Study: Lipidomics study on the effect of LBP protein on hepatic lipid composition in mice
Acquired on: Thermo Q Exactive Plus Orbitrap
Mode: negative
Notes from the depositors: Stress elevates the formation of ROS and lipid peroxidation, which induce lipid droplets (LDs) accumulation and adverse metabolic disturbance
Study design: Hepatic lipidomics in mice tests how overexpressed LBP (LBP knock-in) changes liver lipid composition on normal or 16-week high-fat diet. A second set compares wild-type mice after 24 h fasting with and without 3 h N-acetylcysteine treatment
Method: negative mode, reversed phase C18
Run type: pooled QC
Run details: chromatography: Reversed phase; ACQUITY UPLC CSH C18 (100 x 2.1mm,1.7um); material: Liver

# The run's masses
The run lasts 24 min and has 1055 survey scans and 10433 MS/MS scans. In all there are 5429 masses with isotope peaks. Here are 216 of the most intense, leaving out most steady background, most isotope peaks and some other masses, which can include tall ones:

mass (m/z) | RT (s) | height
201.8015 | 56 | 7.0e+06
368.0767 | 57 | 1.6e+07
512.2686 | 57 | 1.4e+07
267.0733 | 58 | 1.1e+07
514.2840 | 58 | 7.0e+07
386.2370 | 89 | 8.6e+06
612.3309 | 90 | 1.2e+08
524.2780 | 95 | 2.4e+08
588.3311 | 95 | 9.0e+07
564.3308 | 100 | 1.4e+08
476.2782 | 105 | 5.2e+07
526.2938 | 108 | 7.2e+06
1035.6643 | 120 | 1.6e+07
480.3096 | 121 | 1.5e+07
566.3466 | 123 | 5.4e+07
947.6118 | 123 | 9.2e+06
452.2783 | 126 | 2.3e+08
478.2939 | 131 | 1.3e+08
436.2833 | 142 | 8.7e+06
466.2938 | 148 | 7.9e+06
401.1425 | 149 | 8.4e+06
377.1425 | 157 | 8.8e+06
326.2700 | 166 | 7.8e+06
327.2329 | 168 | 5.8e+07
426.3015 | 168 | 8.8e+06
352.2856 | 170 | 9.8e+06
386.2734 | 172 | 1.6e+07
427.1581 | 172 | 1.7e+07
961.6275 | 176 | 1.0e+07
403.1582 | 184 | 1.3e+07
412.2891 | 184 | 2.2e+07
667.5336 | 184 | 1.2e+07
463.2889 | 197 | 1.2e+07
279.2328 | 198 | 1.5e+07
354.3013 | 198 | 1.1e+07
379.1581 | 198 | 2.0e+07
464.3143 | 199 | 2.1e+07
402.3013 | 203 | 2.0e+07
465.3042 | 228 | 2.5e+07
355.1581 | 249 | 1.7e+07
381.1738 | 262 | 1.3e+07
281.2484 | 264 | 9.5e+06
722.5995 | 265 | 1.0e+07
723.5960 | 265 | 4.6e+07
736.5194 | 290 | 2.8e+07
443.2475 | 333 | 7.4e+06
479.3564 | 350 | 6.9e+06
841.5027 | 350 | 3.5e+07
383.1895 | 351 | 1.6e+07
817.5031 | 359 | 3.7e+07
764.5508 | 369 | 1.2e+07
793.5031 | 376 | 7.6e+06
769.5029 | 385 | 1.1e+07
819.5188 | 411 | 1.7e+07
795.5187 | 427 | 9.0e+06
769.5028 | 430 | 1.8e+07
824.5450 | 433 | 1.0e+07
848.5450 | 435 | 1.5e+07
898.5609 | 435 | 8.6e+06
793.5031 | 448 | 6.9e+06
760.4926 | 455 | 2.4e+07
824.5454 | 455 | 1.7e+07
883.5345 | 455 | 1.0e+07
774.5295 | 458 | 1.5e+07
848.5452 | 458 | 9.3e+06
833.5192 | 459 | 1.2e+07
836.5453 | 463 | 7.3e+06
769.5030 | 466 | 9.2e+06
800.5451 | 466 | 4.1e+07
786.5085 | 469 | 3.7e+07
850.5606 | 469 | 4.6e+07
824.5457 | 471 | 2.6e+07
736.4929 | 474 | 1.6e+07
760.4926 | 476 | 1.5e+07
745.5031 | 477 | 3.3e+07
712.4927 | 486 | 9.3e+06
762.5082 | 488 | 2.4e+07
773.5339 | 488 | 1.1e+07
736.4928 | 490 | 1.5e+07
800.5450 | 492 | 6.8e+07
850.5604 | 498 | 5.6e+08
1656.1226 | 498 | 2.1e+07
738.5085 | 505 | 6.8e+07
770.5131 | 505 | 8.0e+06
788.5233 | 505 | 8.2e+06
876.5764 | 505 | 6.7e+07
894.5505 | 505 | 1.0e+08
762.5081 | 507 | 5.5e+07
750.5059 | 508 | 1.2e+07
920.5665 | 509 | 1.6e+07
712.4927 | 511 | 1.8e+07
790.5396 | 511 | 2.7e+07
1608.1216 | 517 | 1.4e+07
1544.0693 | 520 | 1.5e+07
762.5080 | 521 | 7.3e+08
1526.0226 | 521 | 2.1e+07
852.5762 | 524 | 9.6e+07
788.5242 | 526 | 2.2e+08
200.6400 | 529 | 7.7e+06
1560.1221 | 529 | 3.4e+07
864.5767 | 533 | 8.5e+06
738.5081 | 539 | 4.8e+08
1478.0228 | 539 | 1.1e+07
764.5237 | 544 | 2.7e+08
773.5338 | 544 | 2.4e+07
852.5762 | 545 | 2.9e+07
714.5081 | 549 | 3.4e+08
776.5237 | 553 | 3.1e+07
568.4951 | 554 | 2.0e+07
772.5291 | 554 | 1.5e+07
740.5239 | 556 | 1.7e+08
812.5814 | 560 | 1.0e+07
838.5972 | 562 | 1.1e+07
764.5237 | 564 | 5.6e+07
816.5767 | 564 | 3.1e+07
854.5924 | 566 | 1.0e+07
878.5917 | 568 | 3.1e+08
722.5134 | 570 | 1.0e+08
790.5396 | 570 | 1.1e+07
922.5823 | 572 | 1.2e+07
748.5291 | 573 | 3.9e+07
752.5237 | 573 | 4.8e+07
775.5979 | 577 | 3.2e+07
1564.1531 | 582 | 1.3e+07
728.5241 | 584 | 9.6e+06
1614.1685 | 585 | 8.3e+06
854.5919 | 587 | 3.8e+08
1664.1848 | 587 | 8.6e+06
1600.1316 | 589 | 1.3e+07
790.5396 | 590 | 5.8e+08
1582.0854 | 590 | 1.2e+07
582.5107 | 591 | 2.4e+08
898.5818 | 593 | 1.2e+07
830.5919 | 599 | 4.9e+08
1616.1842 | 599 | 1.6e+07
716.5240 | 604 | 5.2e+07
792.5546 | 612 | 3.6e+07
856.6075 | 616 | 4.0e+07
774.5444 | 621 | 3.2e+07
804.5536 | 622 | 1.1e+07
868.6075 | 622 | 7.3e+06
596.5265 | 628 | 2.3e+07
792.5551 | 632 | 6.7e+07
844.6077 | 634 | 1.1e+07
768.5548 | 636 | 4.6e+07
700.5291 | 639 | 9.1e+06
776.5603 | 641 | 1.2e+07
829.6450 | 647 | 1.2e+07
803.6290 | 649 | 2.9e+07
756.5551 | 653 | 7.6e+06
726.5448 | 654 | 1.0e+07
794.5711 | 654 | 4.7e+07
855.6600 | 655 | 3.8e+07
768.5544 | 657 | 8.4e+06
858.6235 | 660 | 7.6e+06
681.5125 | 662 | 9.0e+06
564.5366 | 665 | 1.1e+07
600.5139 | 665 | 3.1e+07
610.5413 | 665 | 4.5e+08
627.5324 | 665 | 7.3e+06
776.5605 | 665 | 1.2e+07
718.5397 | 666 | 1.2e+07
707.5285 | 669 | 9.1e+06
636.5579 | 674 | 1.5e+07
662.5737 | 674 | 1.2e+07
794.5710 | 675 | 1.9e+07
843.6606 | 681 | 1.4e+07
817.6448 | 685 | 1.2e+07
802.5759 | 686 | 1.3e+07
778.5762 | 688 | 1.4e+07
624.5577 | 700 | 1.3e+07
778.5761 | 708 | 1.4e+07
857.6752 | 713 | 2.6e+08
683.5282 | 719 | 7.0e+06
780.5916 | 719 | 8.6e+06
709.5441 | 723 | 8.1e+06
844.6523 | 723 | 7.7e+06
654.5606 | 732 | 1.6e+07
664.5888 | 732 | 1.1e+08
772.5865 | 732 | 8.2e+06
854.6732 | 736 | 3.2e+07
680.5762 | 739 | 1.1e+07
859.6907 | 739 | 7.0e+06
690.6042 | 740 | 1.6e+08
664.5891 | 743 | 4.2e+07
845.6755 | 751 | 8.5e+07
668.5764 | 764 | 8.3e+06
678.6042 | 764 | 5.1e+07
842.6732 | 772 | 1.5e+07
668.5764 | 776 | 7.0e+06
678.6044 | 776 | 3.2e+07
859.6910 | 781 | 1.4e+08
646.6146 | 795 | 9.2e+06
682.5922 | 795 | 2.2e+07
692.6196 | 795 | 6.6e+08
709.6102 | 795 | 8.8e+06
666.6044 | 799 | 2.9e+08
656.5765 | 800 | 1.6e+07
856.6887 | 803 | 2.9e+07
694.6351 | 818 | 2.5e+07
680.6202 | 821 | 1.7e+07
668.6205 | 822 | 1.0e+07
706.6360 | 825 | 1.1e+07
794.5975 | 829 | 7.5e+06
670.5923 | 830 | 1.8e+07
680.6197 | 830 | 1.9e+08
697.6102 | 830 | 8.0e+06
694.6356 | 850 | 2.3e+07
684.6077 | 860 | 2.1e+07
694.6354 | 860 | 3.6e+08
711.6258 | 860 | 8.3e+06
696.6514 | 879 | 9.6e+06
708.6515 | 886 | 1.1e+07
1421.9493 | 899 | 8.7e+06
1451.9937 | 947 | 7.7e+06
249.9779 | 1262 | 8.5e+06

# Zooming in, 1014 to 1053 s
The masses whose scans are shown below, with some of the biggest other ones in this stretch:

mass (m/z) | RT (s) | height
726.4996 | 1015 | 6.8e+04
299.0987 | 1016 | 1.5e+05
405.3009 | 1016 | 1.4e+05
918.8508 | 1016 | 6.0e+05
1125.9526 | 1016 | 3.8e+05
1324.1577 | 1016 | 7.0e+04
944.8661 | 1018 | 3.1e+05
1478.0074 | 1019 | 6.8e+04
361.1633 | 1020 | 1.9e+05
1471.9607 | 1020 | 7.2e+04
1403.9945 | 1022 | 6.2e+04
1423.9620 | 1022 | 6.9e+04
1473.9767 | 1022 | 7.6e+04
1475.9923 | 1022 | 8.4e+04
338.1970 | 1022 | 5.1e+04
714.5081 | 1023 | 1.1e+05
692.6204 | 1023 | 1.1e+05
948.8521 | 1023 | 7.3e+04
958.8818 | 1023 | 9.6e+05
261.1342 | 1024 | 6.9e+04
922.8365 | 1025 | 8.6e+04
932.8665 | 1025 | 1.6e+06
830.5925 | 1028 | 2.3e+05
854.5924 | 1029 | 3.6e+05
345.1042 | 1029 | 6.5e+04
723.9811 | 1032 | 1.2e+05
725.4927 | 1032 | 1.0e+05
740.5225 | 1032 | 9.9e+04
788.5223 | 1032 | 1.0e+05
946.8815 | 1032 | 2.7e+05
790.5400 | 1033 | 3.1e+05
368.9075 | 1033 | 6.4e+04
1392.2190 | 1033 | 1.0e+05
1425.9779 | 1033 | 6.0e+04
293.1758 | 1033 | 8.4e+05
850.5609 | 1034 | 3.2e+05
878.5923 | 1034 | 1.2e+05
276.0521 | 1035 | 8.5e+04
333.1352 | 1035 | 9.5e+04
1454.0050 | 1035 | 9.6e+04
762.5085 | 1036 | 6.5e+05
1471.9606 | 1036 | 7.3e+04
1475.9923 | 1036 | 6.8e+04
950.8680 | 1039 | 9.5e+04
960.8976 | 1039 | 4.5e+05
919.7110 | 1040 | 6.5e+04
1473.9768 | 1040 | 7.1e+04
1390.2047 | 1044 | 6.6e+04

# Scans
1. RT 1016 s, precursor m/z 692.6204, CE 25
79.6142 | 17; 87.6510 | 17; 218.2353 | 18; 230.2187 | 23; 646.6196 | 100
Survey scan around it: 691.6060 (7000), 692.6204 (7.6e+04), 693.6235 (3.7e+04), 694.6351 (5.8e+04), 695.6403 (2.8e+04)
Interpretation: Ion formula probably C43H82NO5-.

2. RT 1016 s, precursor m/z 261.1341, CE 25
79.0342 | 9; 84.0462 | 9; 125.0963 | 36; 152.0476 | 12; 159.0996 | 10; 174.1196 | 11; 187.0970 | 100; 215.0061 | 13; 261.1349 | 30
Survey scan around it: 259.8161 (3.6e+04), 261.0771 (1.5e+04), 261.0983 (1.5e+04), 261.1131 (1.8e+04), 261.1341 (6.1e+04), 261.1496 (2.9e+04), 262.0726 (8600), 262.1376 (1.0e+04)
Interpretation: Ion formula probably C12H21O6-. This scan alone may not settle the call. Confidence 0.83. The spectrum may be mixed.
Peak formulas, by exact mass:
- 125.0963 C8H13O-
- 187.0970 C9H15O4- loss of C3H6O2
- 261.1349 precursor

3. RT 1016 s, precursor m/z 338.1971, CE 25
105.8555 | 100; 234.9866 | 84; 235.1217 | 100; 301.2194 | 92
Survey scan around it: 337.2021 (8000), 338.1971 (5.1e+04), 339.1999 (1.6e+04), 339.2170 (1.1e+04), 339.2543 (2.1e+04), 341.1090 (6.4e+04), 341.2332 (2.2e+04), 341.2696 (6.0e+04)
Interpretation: Ion formula probably C18H28NO5-. This scan alone may not settle the call. Some main peaks are unassigned, so the spectrum may be mixed.

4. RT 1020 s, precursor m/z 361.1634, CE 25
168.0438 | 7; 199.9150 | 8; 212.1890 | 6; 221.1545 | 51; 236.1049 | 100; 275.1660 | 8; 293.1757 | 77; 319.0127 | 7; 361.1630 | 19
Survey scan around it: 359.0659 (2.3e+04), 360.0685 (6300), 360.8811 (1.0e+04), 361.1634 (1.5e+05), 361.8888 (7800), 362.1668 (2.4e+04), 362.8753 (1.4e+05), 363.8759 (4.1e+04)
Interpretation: Ion C18H26NaO6-, likely [M-H+HCOONa]- of C17H26O4; structure open. Another ion of the same compound would help confirm this. Confidence 0.90.
Peak formulas, by exact mass:
- 221.1545 C14H21O2-
- 236.1049 C13H16O4-•
- 293.1757 C17H25O4- loss of CHNaO2
- 361.1630 precursor

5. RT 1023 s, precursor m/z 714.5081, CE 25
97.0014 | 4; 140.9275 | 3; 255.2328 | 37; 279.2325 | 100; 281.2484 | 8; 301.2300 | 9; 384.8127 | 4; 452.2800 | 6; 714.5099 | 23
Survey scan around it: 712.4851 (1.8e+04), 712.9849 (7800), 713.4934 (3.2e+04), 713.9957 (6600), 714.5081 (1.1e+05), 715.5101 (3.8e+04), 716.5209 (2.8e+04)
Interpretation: Ion C39H73NO8P-, likely [M-H]- of C39H74NO8P; structure open. Confidence 0.96. Class: Glycerophospholipids.
Peak formulas, by exact mass:
- 255.2328 C16H31O2-
- 279.2325 C18H31O2-
- 281.2484 C18H33O2-
- 714.5099 precursor

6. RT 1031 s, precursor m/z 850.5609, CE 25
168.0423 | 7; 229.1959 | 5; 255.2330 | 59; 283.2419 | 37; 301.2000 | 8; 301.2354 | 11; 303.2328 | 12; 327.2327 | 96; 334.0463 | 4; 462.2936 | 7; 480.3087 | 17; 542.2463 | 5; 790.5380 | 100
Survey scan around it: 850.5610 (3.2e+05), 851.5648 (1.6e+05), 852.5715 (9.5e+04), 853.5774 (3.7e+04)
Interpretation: PC 16:0_22:6, C46H80NO8P, [M+HCOO]-; phosphatidylcholine by its class-specific fragments.
Peak formulas, by exact mass:
- 168.0423 C4H11NO4P-
- 229.1959 C17H25-
- 255.2330 C16H31O2-
- 283.2419 C21H31-
- 303.2328 C20H31O2-
- 327.2327 C22H31O2-
- 480.3087 C23H47NO7P-
- 790.5380 C45H77NO8P- loss of C2H4O2

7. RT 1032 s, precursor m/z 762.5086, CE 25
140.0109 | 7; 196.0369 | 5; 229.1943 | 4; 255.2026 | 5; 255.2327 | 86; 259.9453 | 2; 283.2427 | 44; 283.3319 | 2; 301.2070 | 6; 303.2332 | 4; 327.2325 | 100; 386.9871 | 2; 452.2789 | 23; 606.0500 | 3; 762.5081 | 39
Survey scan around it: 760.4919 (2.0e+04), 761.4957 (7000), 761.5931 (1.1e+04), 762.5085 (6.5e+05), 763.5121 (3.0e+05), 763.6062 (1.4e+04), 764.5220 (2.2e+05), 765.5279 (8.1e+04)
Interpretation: The fragments point to phosphatidylethanolamine: PE 16:0_22:6, C43H74NO8P, [M-H]-.
Peak formulas, by exact mass:
- 140.0109 C2H7NO4P-
- 196.0369 C5H11NO5P-
- 255.2327 C16H31O2-
- 283.2427 C21H31-
- 303.2332 C20H31O2-
- 327.2325 C22H31O2-
- 762.5081 precursor

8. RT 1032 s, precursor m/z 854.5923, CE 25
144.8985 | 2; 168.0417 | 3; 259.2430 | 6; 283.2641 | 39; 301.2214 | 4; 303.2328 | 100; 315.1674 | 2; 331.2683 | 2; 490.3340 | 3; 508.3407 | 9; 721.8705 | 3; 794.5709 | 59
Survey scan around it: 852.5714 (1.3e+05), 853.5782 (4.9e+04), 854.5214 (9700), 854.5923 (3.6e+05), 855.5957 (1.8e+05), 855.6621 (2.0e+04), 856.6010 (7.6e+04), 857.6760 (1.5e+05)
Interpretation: Level 3: PC 18:0_20:4 | C46H84NO8P | [M+HCOO]-. Double-bond positions are not determined.
Peak formulas, by exact mass:
- 259.2430 C19H31-
- 283.2641 C18H35O2-
- 303.2328 C20H31O2-
- 508.3407 C25H51NO7P-
- 794.5709 C45H81NO8P- loss of C2H4O2

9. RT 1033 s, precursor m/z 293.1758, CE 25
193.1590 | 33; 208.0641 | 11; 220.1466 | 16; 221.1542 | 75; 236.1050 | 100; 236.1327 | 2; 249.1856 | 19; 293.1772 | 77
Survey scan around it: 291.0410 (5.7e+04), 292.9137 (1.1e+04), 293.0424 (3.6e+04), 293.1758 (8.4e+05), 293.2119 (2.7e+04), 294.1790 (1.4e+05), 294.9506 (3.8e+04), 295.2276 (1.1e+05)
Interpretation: Level 4: C17H25O4-.
Peak formulas, by exact mass:
- 193.1590 C13H21O-
- 220.1466 C14H20O2-•
- 221.1542 C14H21O2- loss of C3H4O2
- 236.1050 C13H16O4-•
- 249.1856 C16H25O2- loss of CO2
- 293.1772 precursor

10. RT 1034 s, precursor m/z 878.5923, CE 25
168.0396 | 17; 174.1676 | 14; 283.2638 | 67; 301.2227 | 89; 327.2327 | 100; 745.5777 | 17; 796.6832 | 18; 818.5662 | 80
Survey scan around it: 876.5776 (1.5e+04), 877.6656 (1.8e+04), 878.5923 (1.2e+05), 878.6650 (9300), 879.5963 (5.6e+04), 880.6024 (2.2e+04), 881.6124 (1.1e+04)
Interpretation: Level 3: PC 18:0_22:6 | C48H84NO8P | [M+HCOO]-. Chain lengths come from the fragments; sn-positions and double-bond positions are open.
Peak formulas, by exact mass:
- 283.2638 C18H35O2-
- 327.2327 C22H31O2-
- 745.5777 C45H80NO5P-•

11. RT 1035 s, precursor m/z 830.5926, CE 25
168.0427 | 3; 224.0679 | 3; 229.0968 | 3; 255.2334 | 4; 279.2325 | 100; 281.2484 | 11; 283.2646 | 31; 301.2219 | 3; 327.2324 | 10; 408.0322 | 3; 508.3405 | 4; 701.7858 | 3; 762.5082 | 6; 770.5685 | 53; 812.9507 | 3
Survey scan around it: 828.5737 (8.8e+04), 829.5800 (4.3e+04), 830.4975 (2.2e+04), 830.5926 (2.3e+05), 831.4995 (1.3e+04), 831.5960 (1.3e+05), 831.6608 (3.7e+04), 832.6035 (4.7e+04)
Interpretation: Fragments are those of a phosphatidylcholine. Mass fits PC 36:2, C44H84NO8P, as [M+HCOO]-.
Peak formulas, by exact mass:
- 255.2334 C16H31O2-
- 279.2325 C18H31O2-
- 281.2484 C18H33O2-
- 283.2646 C18H35O2-
- 327.2324 C22H31O2-
- 508.3405 C25H51NO7P-
- 770.5685 C43H81NO8P- loss of C2H4O2

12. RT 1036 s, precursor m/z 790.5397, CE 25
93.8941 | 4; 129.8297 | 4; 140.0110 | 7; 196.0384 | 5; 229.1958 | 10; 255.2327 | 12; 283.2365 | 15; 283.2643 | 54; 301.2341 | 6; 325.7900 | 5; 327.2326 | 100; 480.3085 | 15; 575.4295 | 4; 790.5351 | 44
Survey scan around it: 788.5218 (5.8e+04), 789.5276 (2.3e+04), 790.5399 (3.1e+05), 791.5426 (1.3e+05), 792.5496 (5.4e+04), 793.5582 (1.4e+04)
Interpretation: phosphatidylethanolamine; PE 18:0_22:6; C45H78NO8P; [M-H]-. Chain lengths come from the fragments; sn-positions and double-bond positions are open.
Peak formulas, by exact mass:
- 140.0110 C2H7NO4P-
- 196.0384 C5H11NO5P-
- 229.1958 C17H25-
- 255.2327 C16H31O2-
- 283.2643 C18H35O2-
- 327.2326 C22H31O2-
- 480.3085 C23H47NO7P-
- 790.5351 precursor

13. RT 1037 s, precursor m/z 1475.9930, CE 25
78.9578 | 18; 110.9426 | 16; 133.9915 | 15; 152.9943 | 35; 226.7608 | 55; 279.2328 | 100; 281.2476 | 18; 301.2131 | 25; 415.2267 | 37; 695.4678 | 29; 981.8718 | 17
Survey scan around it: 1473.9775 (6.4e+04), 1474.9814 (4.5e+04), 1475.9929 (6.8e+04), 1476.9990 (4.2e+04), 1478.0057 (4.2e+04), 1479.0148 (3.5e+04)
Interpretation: Ion formula probably C83H145O17P2-. This scan alone may not settle the call.

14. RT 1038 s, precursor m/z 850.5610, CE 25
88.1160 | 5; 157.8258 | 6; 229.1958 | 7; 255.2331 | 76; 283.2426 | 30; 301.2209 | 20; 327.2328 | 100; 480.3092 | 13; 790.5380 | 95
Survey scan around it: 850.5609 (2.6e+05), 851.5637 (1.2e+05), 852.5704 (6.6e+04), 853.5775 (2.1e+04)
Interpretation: PC 16:0_22:6, C46H80NO8P, [M+HCOO]-; phosphatidylcholine by its class-specific fragments.
Peak formulas, by exact mass:
- 229.1958 C17H25-
- 255.2331 C16H31O2-
- 283.2426 C21H31-
- 327.2328 C22H31O2-
- 480.3092 C23H47NO7P-
- 790.5380 C45H77NO8P- loss of C2H4O2

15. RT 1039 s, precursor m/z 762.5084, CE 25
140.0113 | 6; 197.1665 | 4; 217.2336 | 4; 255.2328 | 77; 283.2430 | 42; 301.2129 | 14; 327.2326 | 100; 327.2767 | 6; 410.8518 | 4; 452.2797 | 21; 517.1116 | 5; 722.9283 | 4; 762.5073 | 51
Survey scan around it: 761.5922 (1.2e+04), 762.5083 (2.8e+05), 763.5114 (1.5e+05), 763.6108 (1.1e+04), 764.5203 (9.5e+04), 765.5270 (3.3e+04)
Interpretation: Fragments are those of a phosphatidylethanolamine. Mass fits PE 16:0_22:6, C43H74NO8P, as [M-H]-.
Peak formulas, by exact mass:
- 140.0113 C2H7NO4P-
- 255.2328 C16H31O2-
- 283.2430 C21H31-
- 327.2326 C22H31O2-
- 452.2797 C28H38NO4-
- 762.5073 precursor

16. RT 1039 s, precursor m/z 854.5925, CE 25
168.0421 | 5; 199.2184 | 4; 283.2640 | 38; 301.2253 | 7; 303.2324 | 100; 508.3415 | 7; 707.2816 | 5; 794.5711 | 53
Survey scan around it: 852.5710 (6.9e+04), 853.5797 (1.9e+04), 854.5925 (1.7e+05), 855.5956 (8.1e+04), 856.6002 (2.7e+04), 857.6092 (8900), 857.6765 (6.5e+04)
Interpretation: Fragments are those of a phosphatidylcholine. Mass fits PC 18:0_20:4, C46H84NO8P, as [M+HCOO]-.
Peak formulas, by exact mass:
- 168.0421 C4H11NO4P-
- 283.2640 C18H35O2-
- 303.2324 C20H31O2-
- 508.3415 C25H51NO7P-
- 794.5711 C45H81NO8P- loss of C2H4O2

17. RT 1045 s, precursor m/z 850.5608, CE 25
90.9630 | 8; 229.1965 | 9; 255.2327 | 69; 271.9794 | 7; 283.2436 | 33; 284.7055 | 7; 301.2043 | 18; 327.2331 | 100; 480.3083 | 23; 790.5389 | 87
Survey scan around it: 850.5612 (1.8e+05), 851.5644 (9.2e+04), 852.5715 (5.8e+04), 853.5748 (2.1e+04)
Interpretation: The fragments point to phosphatidylcholine: PC 16:0_22:6, C46H80NO8P, [M+HCOO]-. Double-bond positions are not determined.
Peak formulas, by exact mass:
- 229.1965 C17H25-
- 255.2327 C16H31O2-
- 283.2436 C21H31-
- 301.2043 C19H27NO2-•
- 327.2331 C22H31O2-
- 480.3083 C23H47NO7P-
- 790.5389 C45H77NO8P- loss of C2H4O2

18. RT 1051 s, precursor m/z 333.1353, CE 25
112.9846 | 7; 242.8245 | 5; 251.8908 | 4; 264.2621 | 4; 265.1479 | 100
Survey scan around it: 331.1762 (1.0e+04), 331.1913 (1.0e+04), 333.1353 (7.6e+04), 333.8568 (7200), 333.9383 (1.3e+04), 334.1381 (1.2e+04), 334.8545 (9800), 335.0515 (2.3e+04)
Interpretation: Tentatively Dodecyl sulfate, CCCCCCCCCCCCOS(=O)(=O)O or a related isomer (C12H26O4S, [M-H+HCOONa]-). Another ion of the same compound would help confirm this. Confidence 0.68.
Peak formulas, by exact mass:
- 112.9846 C2H2NaO4-
- 265.1479 C12H25O4S- loss of CHNaO2

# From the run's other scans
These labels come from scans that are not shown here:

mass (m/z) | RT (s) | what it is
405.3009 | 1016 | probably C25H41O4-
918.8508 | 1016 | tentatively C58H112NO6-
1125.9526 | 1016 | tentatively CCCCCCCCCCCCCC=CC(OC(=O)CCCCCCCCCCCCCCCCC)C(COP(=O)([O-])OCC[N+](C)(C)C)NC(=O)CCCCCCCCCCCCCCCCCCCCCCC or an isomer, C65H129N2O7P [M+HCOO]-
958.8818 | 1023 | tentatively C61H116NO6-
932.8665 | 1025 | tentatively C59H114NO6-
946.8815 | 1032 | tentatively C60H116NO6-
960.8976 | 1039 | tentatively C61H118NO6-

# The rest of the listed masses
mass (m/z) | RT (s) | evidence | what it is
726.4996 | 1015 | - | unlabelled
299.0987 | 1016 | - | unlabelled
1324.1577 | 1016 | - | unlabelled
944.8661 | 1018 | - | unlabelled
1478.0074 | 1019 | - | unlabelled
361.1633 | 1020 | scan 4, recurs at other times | probably C17H26O4 [M-H+HCOONa]- (perhaps background, or a peak's tail)
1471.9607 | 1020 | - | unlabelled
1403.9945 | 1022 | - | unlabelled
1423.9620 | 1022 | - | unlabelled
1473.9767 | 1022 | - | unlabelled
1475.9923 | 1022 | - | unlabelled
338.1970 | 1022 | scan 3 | tentatively C18H28NO5- (the spectrum may be mixed)
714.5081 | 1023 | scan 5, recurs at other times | probably C39H74NO8P [M-H]- (perhaps background, or a peak's tail)
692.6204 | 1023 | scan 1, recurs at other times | tentatively C43H82NO5- (perhaps background, or a peak's tail)
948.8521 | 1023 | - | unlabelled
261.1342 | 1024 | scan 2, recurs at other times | tentatively C12H21O6- (the spectrum may be mixed) (perhaps background, or a peak's tail)
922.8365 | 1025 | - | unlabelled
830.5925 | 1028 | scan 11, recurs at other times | PC 36:2, C44H84NO8P [M+HCOO]- (perhaps background, or a peak's tail)
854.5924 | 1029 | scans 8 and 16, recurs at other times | PC 18:0_20:4, C46H84NO8P [M+HCOO]- (perhaps background, or a peak's tail)
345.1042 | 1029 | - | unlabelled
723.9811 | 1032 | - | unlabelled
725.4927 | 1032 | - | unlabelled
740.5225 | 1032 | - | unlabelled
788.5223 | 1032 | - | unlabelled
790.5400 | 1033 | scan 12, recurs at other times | PE 18:0_22:6, C45H78NO8P [M-H]- (perhaps background, or a peak's tail)
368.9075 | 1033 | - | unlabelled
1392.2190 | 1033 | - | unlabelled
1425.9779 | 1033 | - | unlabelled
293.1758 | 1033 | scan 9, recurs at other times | C17H25O4- (perhaps background, or a peak's tail)
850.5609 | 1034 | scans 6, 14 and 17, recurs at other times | PC 16:0_22:6, C46H80NO8P [M+HCOO]- (perhaps background, or a peak's tail)
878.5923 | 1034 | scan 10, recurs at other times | PC 18:0_22:6, C48H84NO8P [M+HCOO]- (perhaps background, or a peak's tail)
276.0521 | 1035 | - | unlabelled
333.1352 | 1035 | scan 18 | tentatively Dodecyl sulfate or an isomer, C12H26O4S [M-H+HCOONa]-, usually a lab contaminant
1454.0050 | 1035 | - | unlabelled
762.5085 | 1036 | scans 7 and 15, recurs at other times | PE 16:0_22:6, C43H74NO8P [M-H]- (perhaps background, or a peak's tail)
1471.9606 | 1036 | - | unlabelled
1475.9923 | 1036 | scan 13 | tentatively C83H145O17P2-
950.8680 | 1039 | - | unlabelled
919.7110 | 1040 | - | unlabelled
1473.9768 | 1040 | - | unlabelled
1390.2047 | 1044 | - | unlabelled